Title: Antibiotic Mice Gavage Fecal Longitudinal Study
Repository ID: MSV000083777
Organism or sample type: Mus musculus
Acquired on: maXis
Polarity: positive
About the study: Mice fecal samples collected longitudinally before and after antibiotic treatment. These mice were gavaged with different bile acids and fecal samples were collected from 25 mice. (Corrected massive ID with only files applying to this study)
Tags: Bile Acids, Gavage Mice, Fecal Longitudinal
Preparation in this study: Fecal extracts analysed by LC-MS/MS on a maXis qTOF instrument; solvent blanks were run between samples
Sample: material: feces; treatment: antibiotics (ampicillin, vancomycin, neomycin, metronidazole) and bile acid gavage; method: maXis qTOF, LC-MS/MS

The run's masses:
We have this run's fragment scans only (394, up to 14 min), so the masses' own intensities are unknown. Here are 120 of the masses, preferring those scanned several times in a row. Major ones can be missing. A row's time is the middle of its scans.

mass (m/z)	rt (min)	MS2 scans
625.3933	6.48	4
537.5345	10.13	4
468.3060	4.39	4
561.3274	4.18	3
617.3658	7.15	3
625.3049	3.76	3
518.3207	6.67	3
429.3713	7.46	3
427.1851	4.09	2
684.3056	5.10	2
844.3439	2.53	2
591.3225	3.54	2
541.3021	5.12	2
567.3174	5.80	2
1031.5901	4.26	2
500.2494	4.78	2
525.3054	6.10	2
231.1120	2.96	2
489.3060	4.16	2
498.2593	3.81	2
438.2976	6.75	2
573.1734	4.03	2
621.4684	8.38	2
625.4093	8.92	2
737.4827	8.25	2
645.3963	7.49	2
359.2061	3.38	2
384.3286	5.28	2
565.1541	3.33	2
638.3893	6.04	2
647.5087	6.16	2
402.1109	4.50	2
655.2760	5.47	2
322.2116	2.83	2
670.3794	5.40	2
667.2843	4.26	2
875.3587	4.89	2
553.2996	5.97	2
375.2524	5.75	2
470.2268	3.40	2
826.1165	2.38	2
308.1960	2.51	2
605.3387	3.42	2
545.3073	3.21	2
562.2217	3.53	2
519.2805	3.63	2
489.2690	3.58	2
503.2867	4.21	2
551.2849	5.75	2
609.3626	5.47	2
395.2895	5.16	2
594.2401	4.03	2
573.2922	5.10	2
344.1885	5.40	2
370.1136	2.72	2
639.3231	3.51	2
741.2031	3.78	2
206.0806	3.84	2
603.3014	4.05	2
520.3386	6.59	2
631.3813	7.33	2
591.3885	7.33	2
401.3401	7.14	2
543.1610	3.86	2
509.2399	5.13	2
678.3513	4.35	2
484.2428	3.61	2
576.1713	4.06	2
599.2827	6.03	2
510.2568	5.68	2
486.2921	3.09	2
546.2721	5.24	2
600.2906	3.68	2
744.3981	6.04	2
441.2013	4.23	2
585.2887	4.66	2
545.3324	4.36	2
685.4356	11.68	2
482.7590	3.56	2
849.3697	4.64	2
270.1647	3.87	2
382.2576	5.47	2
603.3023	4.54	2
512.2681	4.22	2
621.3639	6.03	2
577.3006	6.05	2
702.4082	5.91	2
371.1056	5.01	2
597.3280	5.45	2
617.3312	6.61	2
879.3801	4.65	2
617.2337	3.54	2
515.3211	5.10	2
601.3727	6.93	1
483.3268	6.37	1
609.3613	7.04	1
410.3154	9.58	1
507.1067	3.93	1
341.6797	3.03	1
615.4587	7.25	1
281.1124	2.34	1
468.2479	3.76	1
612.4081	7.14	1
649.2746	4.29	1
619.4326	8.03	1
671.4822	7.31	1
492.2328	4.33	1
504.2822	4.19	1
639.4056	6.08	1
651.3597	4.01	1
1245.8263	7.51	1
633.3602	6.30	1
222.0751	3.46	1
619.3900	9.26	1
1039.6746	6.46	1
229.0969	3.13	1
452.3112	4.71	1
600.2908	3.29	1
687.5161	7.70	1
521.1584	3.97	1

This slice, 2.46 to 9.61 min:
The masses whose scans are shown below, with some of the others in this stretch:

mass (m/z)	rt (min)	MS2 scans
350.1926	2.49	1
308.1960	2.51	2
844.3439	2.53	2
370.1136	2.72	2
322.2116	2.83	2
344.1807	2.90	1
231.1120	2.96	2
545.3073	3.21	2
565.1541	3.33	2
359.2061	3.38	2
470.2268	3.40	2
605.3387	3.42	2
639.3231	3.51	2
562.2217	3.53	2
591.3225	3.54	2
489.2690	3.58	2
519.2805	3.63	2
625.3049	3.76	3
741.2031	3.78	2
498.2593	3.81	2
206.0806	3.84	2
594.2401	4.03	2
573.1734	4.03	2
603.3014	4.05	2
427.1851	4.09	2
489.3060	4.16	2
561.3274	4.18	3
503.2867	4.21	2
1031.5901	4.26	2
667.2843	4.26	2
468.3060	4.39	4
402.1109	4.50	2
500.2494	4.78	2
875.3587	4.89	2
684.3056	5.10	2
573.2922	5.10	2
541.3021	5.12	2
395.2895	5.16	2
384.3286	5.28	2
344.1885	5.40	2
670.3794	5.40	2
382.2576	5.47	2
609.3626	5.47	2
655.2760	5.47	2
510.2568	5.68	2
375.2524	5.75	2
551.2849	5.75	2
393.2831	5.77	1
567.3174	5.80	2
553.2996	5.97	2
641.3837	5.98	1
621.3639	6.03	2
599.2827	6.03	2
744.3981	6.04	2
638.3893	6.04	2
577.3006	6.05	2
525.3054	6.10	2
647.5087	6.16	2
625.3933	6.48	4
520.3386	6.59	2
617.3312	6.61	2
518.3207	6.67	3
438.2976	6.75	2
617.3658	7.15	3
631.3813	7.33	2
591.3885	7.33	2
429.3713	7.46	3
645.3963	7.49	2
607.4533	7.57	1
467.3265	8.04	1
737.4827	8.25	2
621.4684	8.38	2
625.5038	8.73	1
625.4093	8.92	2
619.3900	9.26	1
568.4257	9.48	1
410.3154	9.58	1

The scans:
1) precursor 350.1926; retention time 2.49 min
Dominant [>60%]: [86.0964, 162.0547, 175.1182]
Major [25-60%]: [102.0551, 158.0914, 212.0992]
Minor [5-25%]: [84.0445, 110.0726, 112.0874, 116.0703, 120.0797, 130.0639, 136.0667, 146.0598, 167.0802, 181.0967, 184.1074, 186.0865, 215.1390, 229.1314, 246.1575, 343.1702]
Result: Small ions: 158.0914 C6H12N3O2+, 130.0639 C9H8N+, 120.0797 C8H10N+, 116.0703 C5H10NO2+, 102.0551 C4H8NO2+, 86.0964 C5H12N+, 84.0445 C4H6NO+. Possible markers: 120.0797 (phenylalanine immonium).

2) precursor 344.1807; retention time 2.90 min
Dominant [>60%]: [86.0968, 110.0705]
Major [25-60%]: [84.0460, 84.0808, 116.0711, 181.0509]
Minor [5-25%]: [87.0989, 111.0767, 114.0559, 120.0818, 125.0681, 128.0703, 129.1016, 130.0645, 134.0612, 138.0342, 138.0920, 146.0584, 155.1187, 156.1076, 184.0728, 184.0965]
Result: Best ion formula, uncertain: C15H26N3O6+. This spectrum alone may not be enough to confirm it.
Peak assignments:
- 184.0965 C9H14NO3+
- 181.0509 C12H7NO+•
- 146.0584 C9H8NO+
- 130.0645 C9H8N+
- 129.1016 C6H13N2O+
- 128.0703 C6H10NO2+
- 116.0711 C5H10NO2+
- 110.0705 C5H8N3+
- 86.0968 C5H12N+
- 84.0808 C5H10N+

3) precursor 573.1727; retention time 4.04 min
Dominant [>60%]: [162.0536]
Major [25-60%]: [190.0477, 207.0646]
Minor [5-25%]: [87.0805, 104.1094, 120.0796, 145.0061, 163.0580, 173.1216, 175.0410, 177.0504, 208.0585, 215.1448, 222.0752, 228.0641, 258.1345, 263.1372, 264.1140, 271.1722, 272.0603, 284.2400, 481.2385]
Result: Small ions: 120.0796 C8H10N+, 87.0805 C5H11O+.

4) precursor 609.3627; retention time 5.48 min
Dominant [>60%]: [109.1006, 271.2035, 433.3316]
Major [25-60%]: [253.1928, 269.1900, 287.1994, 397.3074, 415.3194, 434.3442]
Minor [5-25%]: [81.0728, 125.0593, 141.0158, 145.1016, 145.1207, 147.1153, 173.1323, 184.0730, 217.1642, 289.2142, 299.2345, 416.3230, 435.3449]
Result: Likely formula C33H52O10 ([M+H]+, ion C33H53O10+). Class: Steroids and steroid derivatives. This scan alone may not settle the call.
Peak assignments:
- 433.3316 C27H45O4+
- 415.3194 C27H43O3+
- 397.3074 C27H41O2+
- 299.2345 C21H31O+
- 289.2142 C19H29O2+
- 287.1994 C19H27O2+
- 271.2035 C19H27O+
- 269.1900 C19H25O+
- 253.1928 C19H25+
- 173.1323 C13H17+
- 147.1153 C11H15+
- 145.1207 C8H17O2+
- 125.0593 C7H9O2+
- 109.1006 C8H13+

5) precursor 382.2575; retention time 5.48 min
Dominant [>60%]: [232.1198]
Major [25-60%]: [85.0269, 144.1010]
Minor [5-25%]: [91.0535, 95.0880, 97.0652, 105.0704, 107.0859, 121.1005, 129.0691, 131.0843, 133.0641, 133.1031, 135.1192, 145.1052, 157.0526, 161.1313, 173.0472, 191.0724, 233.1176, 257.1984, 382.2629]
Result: Best ion formula, uncertain: C21H36NO5+.

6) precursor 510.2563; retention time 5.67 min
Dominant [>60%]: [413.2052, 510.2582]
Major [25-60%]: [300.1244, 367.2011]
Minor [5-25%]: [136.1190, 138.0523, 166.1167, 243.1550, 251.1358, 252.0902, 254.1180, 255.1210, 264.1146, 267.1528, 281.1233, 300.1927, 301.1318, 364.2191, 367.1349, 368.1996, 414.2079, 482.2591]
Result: Likely formula C26H37N3O6 ([M+Na]+, ion C26H37N3NaO6+). Class: Carboxylic acids and derivatives. This scan alone may not settle the call.
Peak assignments:
- 510.2582 C26H37N3NaO6+ (precursor)
- 482.2591 C25H37N3NaO5+
- 364.2191 C17H31N3NaO4+
- 301.1318 C18H18N2NaO+
- 281.1233 C15H18N2NaO2+
- 267.1528 C10H23N2O6+
- 264.1146 C7H19N3NaO6+
- 255.1210 C13H19O5+
- 254.1180 C16H16NO2+
- 251.1358 C11H20N2NaO3+
- 243.1550 C11H24NaO4+
- 138.0523 C5H9NNaO2+

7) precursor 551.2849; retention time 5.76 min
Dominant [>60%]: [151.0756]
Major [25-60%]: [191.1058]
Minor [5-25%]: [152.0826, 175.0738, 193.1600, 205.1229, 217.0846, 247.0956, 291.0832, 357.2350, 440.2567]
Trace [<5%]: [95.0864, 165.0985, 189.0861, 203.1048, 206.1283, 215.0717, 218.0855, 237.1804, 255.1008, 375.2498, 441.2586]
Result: Best ion formula, uncertain: C29H43O10+. Another ion of the same compound would help confirm this.
Peak assignments:
- 375.2498 C23H35O4+
- 291.0832 C15H15O6+
- 255.1008 C16H15O3+
- 247.0956 C14H15O4+
- 217.0846 C13H13O3+
- 203.1048 C13H15O2+
- 191.1058 C12H15O2+
- 175.0738 C11H11O2+
- 151.0756 C9H11O2+

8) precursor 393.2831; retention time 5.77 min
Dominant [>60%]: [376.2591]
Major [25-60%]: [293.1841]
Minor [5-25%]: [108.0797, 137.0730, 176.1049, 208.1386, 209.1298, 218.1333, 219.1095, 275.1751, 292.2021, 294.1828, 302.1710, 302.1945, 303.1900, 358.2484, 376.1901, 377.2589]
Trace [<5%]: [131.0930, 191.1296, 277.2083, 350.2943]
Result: Tentatively CC(C)(C)C(=O)Nc1cc(NC(=O)C(C)(C)C)cc(NC(=O)C(C)(C)C)c1 (C21H33N3O3, [M+NH4]+). Class: Benzene and substituted derivatives.
Peak assignments:
- 376.2591 C21H34N3O3+
- 358.2484 C21H32N3O2+
- 293.1841 C16H25N2O3+
- 275.1751 C16H23N2O2+
- 131.0930 C4H11N4O+
- 108.0797 C7H10N+
Ranked candidates for C21H33N3O3 [M+NH4]+:
- CC(C)(C)C(=O)Nc1cc(NC(=O)C(C)(C)C)cc(NC(=O)C(C)(C)C)c1, p=0.61
- N-[3,5-bis(2-methylbutanoylamino)phenyl]-2-methylbutanamide, CCC(C)C(=O)Nc1cc(NC(=O)C(C)CC)cc(NC(=O)C(C)CC)c1, p=0.05
- something else, p=0.34

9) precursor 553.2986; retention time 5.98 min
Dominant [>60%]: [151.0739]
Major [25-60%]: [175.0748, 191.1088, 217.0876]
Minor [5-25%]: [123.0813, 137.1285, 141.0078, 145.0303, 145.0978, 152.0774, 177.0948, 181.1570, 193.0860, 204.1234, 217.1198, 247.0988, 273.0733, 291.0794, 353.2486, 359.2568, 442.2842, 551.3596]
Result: Best ion formula, uncertain: C29H45O10+. Another ion of the same compound would help confirm this.
Peak assignments:
- 359.2568 C23H35O3+
- 273.0733 C15H13O5+
- 193.0860 C11H13O3+
- 181.1570 C12H21O+
- 175.0748 C11H11O2+
- 151.0739 C9H11O2+

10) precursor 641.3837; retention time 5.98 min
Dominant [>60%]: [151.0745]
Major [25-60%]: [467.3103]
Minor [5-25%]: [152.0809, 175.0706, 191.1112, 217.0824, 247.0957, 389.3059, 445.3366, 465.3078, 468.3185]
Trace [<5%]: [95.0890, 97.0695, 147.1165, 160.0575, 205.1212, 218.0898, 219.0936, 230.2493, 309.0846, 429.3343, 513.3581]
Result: Likely formula C34H56O11 ([M+H]+, ion C34H57O11+). This scan alone may not settle the call.
Peak assignments:
- 429.3343 C28H45O3+
- 389.3059 C25H41O3+
- 247.0957 C14H15O4+
- 205.1212 C13H17O2+
- 151.0745 C9H11O2+

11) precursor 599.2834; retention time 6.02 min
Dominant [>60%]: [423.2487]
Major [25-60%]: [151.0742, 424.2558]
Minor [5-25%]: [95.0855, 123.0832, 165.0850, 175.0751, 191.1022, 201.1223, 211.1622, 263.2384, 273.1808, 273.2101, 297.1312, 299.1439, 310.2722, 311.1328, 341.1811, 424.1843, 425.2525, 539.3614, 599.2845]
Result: Best ion formula, uncertain: C31H44NaO10+. This scan alone may not settle the call.
Peak assignments:
- 599.2845 C31H44NaO10+ (precursor)
- 425.2525 C23H37O7+
- 424.2558 C25H37NaO4+•
- 423.2487 C25H36NaO4+
- 341.1811 C14H29O9+
- 311.1328 C12H23O9+
- 299.1439 C13H24NaO6+
- 273.1808 C16H26NaO2+
- 191.1022 C10H16NaO2+
- 175.0751 C11H11O2+
- 151.0742 C9H11O2+
- 95.0855 C7H11+

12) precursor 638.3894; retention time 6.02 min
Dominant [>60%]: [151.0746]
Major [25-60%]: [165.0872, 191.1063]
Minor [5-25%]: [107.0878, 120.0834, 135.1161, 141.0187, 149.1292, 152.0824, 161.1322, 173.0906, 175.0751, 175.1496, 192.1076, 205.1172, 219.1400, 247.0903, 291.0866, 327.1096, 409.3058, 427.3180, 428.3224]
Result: Best ion formula, uncertain: C34H56NO10+.
Peak assignments:
- 427.3180 C28H43O3+
- 409.3058 C28H41O2+
- 327.1096 C18H17NO5+•
- 291.0866 C15H15O6+
- 191.1063 C12H15O2+
- 175.0751 C11H11O2+
- 161.1322 C12H17+
- 151.0746 C9H11O2+
- 135.1161 C10H15+

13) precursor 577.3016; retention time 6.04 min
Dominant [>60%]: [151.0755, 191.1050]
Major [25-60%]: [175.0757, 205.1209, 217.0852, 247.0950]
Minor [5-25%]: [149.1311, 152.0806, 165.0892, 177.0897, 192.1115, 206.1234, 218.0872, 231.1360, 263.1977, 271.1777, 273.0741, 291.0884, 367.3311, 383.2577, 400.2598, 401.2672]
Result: Best ion formula, uncertain: C31H45O10+.
Peak assignments:
- 401.2672 C25H37O4+
- 383.2577 C25H35O3+
- 273.0741 C15H13O5+
- 247.0950 C14H15O4+
- 231.1360 C15H19O2+
- 217.0852 C13H13O3+
- 205.1209 C13H17O2+
- 191.1050 C12H15O2+
- 177.0897 C11H13O2+
- 175.0757 C11H11O2+
- 151.0755 C9H11O2+
- 149.1311 C11H17+

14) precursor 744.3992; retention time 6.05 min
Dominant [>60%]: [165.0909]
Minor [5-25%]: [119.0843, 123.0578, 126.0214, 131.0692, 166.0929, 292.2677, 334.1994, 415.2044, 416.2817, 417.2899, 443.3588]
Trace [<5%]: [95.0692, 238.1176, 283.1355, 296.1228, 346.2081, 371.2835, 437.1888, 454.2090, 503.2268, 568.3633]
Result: Likely formula C37H61NO12S ([M+H]+, ion C37H62NO12S+). This scan alone may not settle the call.
Peak assignments:
- 568.3633 C31H54NO6S+
- 454.2090 C19H36NO9S+
- 416.2817 C22H42NO4S+
- 334.1994 C19H28NO4+
- 165.0909 C10H13O2+
- 131.0692 C6H11O3+
- 126.0214 C2H8NO3S+
- 119.0843 C9H11+
Ranked candidates for C37H61NO12S [M+H]+:
- Cc1c(C)c2c(c(C)c1OC1OC(C(=O)O)C(O)C(O)C1O)CCC(C)(CCCC(C)CCCC(C)CCCC(C)C(=O)NCCS(=O)(=O)O)O2 (in silico), p=0.17
- something else, p=0.83

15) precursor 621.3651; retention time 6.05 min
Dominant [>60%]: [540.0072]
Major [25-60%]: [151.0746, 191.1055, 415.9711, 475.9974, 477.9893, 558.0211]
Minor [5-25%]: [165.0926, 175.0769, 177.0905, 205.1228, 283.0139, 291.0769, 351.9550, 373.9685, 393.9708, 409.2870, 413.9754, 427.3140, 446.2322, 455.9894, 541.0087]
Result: Best ion formula, uncertain: C34H53O10+. This scan alone may not settle the call. Much of the strong signal is not assigned to this ion.

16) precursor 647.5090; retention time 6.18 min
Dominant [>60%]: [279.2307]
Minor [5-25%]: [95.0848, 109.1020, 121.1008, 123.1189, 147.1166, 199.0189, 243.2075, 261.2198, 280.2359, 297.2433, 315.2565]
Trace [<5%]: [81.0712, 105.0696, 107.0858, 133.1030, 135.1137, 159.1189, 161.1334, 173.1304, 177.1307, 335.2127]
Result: Best ion formula, uncertain: C36H71O9+.
Peak assignments:
- 279.2307 C18H31O2+
- 261.2198 C18H29O+
- 147.1166 C11H15+
- 121.1008 C9H13+
- 95.0848 C7H11+

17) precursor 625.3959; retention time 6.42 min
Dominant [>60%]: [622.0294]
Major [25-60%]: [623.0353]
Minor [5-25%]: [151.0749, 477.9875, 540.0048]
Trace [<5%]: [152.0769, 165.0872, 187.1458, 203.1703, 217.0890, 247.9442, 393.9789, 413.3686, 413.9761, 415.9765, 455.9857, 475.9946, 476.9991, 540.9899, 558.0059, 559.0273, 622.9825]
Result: Best ion formula, uncertain: C34H57O10+. This scan alone may not settle the call. Much of the strong signal is not assigned to this ion.

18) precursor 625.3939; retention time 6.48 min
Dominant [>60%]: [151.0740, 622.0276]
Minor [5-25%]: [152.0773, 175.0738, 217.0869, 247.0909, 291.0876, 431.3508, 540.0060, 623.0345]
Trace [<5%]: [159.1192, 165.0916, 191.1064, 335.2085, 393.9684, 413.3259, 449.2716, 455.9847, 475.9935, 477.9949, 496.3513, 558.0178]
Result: Likely formula C34H56O10 ([M+H]+, ion C34H57O10+).

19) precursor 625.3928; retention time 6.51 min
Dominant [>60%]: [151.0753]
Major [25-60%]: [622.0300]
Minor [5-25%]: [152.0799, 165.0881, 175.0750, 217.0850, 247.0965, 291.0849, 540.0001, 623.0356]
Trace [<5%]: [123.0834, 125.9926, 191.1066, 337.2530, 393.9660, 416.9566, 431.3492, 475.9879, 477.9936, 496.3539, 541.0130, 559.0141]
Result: Likely formula C34H56O10 ([M+H]+, ion C34H57O10+). Class: Prenol lipids.
Peak assignments:
- 291.0849 C15H15O6+
- 247.0965 C14H15O4+
- 217.0850 C13H13O3+
- 191.1066 C12H15O2+
- 175.0750 C11H11O2+
- 151.0753 C9H11O2+

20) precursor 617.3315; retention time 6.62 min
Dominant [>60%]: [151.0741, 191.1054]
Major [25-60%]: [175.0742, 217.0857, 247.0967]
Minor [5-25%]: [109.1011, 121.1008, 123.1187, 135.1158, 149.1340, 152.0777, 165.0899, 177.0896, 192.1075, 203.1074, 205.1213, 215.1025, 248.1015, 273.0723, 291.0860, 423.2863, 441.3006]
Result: Best ion formula, uncertain: C34H49O10+.
Peak assignments:
- 441.3006 C28H41O4+
- 423.2863 C28H39O3+
- 291.0860 C15H15O6+
- 247.0967 C14H15O4+
- 217.0857 C13H13O3+
- 205.1213 C13H17O2+
- 191.1054 C12H15O2+
- 177.0896 C11H13O2+
- 175.0742 C11H11O2+
- 165.0899 C10H13O2+
- 151.0741 C9H11O2+
- 135.1158 C10H15+
- 121.1008 C9H13+
- 109.1011 C8H13+

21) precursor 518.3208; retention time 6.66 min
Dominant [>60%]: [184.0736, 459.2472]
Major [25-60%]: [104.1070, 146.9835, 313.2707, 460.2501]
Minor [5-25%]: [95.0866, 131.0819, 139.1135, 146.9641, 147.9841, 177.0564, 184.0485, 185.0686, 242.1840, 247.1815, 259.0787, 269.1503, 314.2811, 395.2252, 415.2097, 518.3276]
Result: A weak lead: LPC 16:0, C24H50NO7P, [M+Na]+.
Peak assignments:
- 459.2472 C21H41NaO7P+
- 313.2707 C19H37O3+
- 146.9835 C4H4O4P+
- 104.1070 C5H14NO+

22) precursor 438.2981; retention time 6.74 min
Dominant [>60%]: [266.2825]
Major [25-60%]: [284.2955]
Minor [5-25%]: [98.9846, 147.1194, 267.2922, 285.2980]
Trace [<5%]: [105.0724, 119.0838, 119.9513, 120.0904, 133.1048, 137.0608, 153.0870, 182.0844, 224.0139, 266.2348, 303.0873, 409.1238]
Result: A weak lead: LPE O-16:1, C21H44NO6P, [M+H]+. This scan alone may not settle the call.
Peak assignments:
- 266.2825 C18H36N+
- 98.9846 H4O4P+

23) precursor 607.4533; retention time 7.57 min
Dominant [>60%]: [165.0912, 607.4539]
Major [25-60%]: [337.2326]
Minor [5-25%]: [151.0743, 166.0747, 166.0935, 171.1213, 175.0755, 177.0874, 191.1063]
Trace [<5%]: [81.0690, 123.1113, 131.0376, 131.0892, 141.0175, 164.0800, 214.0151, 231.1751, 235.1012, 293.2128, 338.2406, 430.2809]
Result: Best ion formula, uncertain: C34H64NaO7+.
Peak assignments:
- 607.4539 C34H64NaO7+ (precursor)
- 337.2326 C18H34NaO4+
- 191.1063 C12H15O2+
- 177.0874 C9H14NaO2+
- 175.0755 C11H11O2+
- 165.0912 C10H13O2+
- 151.0743 C9H11O2+
- 141.0175 C6H5O4+

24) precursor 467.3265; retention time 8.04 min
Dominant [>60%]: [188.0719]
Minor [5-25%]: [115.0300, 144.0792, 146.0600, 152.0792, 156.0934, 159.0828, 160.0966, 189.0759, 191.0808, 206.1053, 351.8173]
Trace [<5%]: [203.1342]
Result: Composition C29H43N2O3+; not identified further.

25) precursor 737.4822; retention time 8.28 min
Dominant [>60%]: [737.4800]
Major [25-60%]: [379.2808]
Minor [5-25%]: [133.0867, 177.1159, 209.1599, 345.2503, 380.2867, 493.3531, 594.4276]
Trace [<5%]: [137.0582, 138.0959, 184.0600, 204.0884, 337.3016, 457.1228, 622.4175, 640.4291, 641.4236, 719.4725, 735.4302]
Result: Likely formula C40H66N4O7 ([M+Na]+, ion C40H66N4NaO7+). Class: Polypeptides. Another ion of the same compound would help confirm this.
Peak assignments:
- 737.4800 C40H66N4NaO7+ (precursor)
- 719.4725 C40H64N4NaO6+
- 209.1599 C7H21N4O3+
- 204.0884 C11H12N2O2+•
- 184.0600 C8H10NO4+
- 137.0582 C8H9O2+

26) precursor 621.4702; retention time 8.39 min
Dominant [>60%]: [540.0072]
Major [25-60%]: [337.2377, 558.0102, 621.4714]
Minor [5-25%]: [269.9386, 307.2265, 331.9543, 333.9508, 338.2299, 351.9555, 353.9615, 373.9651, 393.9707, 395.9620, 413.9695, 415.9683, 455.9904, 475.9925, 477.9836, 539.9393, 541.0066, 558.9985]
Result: Best ion formula, uncertain: C35H66NaO7+. This scan alone may not settle the call. Much of the strong signal is not assigned to this ion.

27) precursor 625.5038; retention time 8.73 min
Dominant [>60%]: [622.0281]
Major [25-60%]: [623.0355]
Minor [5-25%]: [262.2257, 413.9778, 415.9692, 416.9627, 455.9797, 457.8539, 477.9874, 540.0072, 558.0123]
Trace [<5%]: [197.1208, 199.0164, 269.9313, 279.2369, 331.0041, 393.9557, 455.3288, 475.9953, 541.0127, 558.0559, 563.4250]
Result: Best ion formula, uncertain: C37H69O7+. Another ion of the same compound would help confirm this. Much of the strong signal is not assigned to this ion.

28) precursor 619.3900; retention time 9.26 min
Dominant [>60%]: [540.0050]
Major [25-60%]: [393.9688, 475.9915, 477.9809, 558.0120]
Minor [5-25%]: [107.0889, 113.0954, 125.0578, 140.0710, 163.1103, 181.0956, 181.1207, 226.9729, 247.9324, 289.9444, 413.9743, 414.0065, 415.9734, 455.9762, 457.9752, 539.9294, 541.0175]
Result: Small ions: 140.0710 C7H10NO2+.

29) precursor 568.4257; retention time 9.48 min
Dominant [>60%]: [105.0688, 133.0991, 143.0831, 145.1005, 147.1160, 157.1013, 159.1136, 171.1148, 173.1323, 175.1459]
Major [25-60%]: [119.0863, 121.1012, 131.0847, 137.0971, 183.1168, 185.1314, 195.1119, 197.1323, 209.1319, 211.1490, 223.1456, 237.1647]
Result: Small ions: 173.1323 C13H17+, 157.1013 C12H13+, 147.1160 C11H15+, 145.1005 C11H13+, 131.0847 C10H11+, 121.1012 C9H13+, 105.0688 C8H9+.

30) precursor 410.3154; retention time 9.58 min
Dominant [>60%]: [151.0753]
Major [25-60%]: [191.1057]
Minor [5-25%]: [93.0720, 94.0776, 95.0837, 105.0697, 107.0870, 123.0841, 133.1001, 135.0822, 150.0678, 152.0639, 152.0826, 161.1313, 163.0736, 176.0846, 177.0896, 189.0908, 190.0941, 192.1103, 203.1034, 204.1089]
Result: Small ions: 161.1313 C12H17+, 133.1001 C10H13+, 105.0697 C8H9+.

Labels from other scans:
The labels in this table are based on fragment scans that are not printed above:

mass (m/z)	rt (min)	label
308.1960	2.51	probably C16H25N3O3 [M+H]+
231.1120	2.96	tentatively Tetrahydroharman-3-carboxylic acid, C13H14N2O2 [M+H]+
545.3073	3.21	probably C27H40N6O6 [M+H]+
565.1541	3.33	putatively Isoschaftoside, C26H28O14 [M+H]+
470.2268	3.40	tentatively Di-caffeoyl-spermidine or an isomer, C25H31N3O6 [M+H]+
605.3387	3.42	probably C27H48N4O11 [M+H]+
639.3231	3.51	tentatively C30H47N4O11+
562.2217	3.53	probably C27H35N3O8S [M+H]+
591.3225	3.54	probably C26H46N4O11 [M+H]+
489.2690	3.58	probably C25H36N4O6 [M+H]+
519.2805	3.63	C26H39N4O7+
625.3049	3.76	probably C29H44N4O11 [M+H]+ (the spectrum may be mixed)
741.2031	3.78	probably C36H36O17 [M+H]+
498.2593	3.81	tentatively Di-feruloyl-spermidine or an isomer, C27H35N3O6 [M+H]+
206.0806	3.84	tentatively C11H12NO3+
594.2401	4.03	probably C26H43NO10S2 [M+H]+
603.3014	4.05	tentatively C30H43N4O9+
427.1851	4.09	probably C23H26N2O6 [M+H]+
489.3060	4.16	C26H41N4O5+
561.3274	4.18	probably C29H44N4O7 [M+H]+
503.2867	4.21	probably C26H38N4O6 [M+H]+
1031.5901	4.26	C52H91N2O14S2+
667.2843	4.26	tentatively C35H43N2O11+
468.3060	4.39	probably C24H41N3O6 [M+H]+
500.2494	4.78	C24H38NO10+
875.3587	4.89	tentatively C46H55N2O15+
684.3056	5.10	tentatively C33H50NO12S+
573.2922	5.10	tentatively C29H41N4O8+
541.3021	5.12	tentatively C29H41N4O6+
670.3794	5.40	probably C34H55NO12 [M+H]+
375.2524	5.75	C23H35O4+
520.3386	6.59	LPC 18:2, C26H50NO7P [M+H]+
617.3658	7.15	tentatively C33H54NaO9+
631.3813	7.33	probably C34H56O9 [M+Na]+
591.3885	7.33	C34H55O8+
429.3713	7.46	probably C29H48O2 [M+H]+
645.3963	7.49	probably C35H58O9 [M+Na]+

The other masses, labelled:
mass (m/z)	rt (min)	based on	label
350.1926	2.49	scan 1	unassigned
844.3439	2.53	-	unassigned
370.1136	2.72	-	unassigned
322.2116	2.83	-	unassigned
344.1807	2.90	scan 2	tentatively C15H26N3O6+
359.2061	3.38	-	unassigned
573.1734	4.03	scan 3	unassigned
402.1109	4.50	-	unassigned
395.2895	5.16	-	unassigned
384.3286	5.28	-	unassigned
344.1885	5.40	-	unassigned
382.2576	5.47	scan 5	tentatively C21H36NO5+
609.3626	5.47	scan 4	probably C33H52O10 [M+H]+
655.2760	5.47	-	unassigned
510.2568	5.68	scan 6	probably C26H37N3O6 [M+Na]+
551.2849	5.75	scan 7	tentatively C29H43O10+
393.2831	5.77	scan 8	tentatively CC(C)(C)C(=O)Nc1cc(NC(=O)C(C)(C)C)cc(NC(=O)C(C)(C)C)c1, C21H33N3O3 [M+NH4]+, usually a lab contaminant
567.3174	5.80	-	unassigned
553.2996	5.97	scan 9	tentatively C29H45O10+
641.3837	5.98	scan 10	probably C34H56O11 [M+H]+
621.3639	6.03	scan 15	tentatively C34H53O10+ (the spectrum may be mixed)
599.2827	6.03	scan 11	tentatively C31H44NaO10+
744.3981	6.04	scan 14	probably C37H61NO12S [M+H]+
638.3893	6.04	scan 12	tentatively C34H56NO10+
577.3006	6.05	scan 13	tentatively C31H45O10+
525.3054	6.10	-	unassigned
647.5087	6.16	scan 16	tentatively C36H71O9+
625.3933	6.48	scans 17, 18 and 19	probably C34H56O10 [M+H]+
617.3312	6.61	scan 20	tentatively C34H49O10+
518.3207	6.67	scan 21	tentatively LPC 16:0, C24H50NO7P [M+Na]+
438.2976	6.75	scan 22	tentatively LPE O-16:1, C21H44NO6P [M+H]+
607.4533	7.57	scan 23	tentatively C34H64NaO7+
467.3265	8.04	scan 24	probably C29H43N2O3+
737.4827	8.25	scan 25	probably C40H66N4O7 [M+Na]+
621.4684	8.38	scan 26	tentatively C35H66NaO7+ (the spectrum may be mixed)
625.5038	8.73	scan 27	tentatively C37H69O7+ (the spectrum may be mixed)
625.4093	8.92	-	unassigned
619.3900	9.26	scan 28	unassigned
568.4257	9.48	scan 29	unassigned
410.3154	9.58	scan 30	unassigned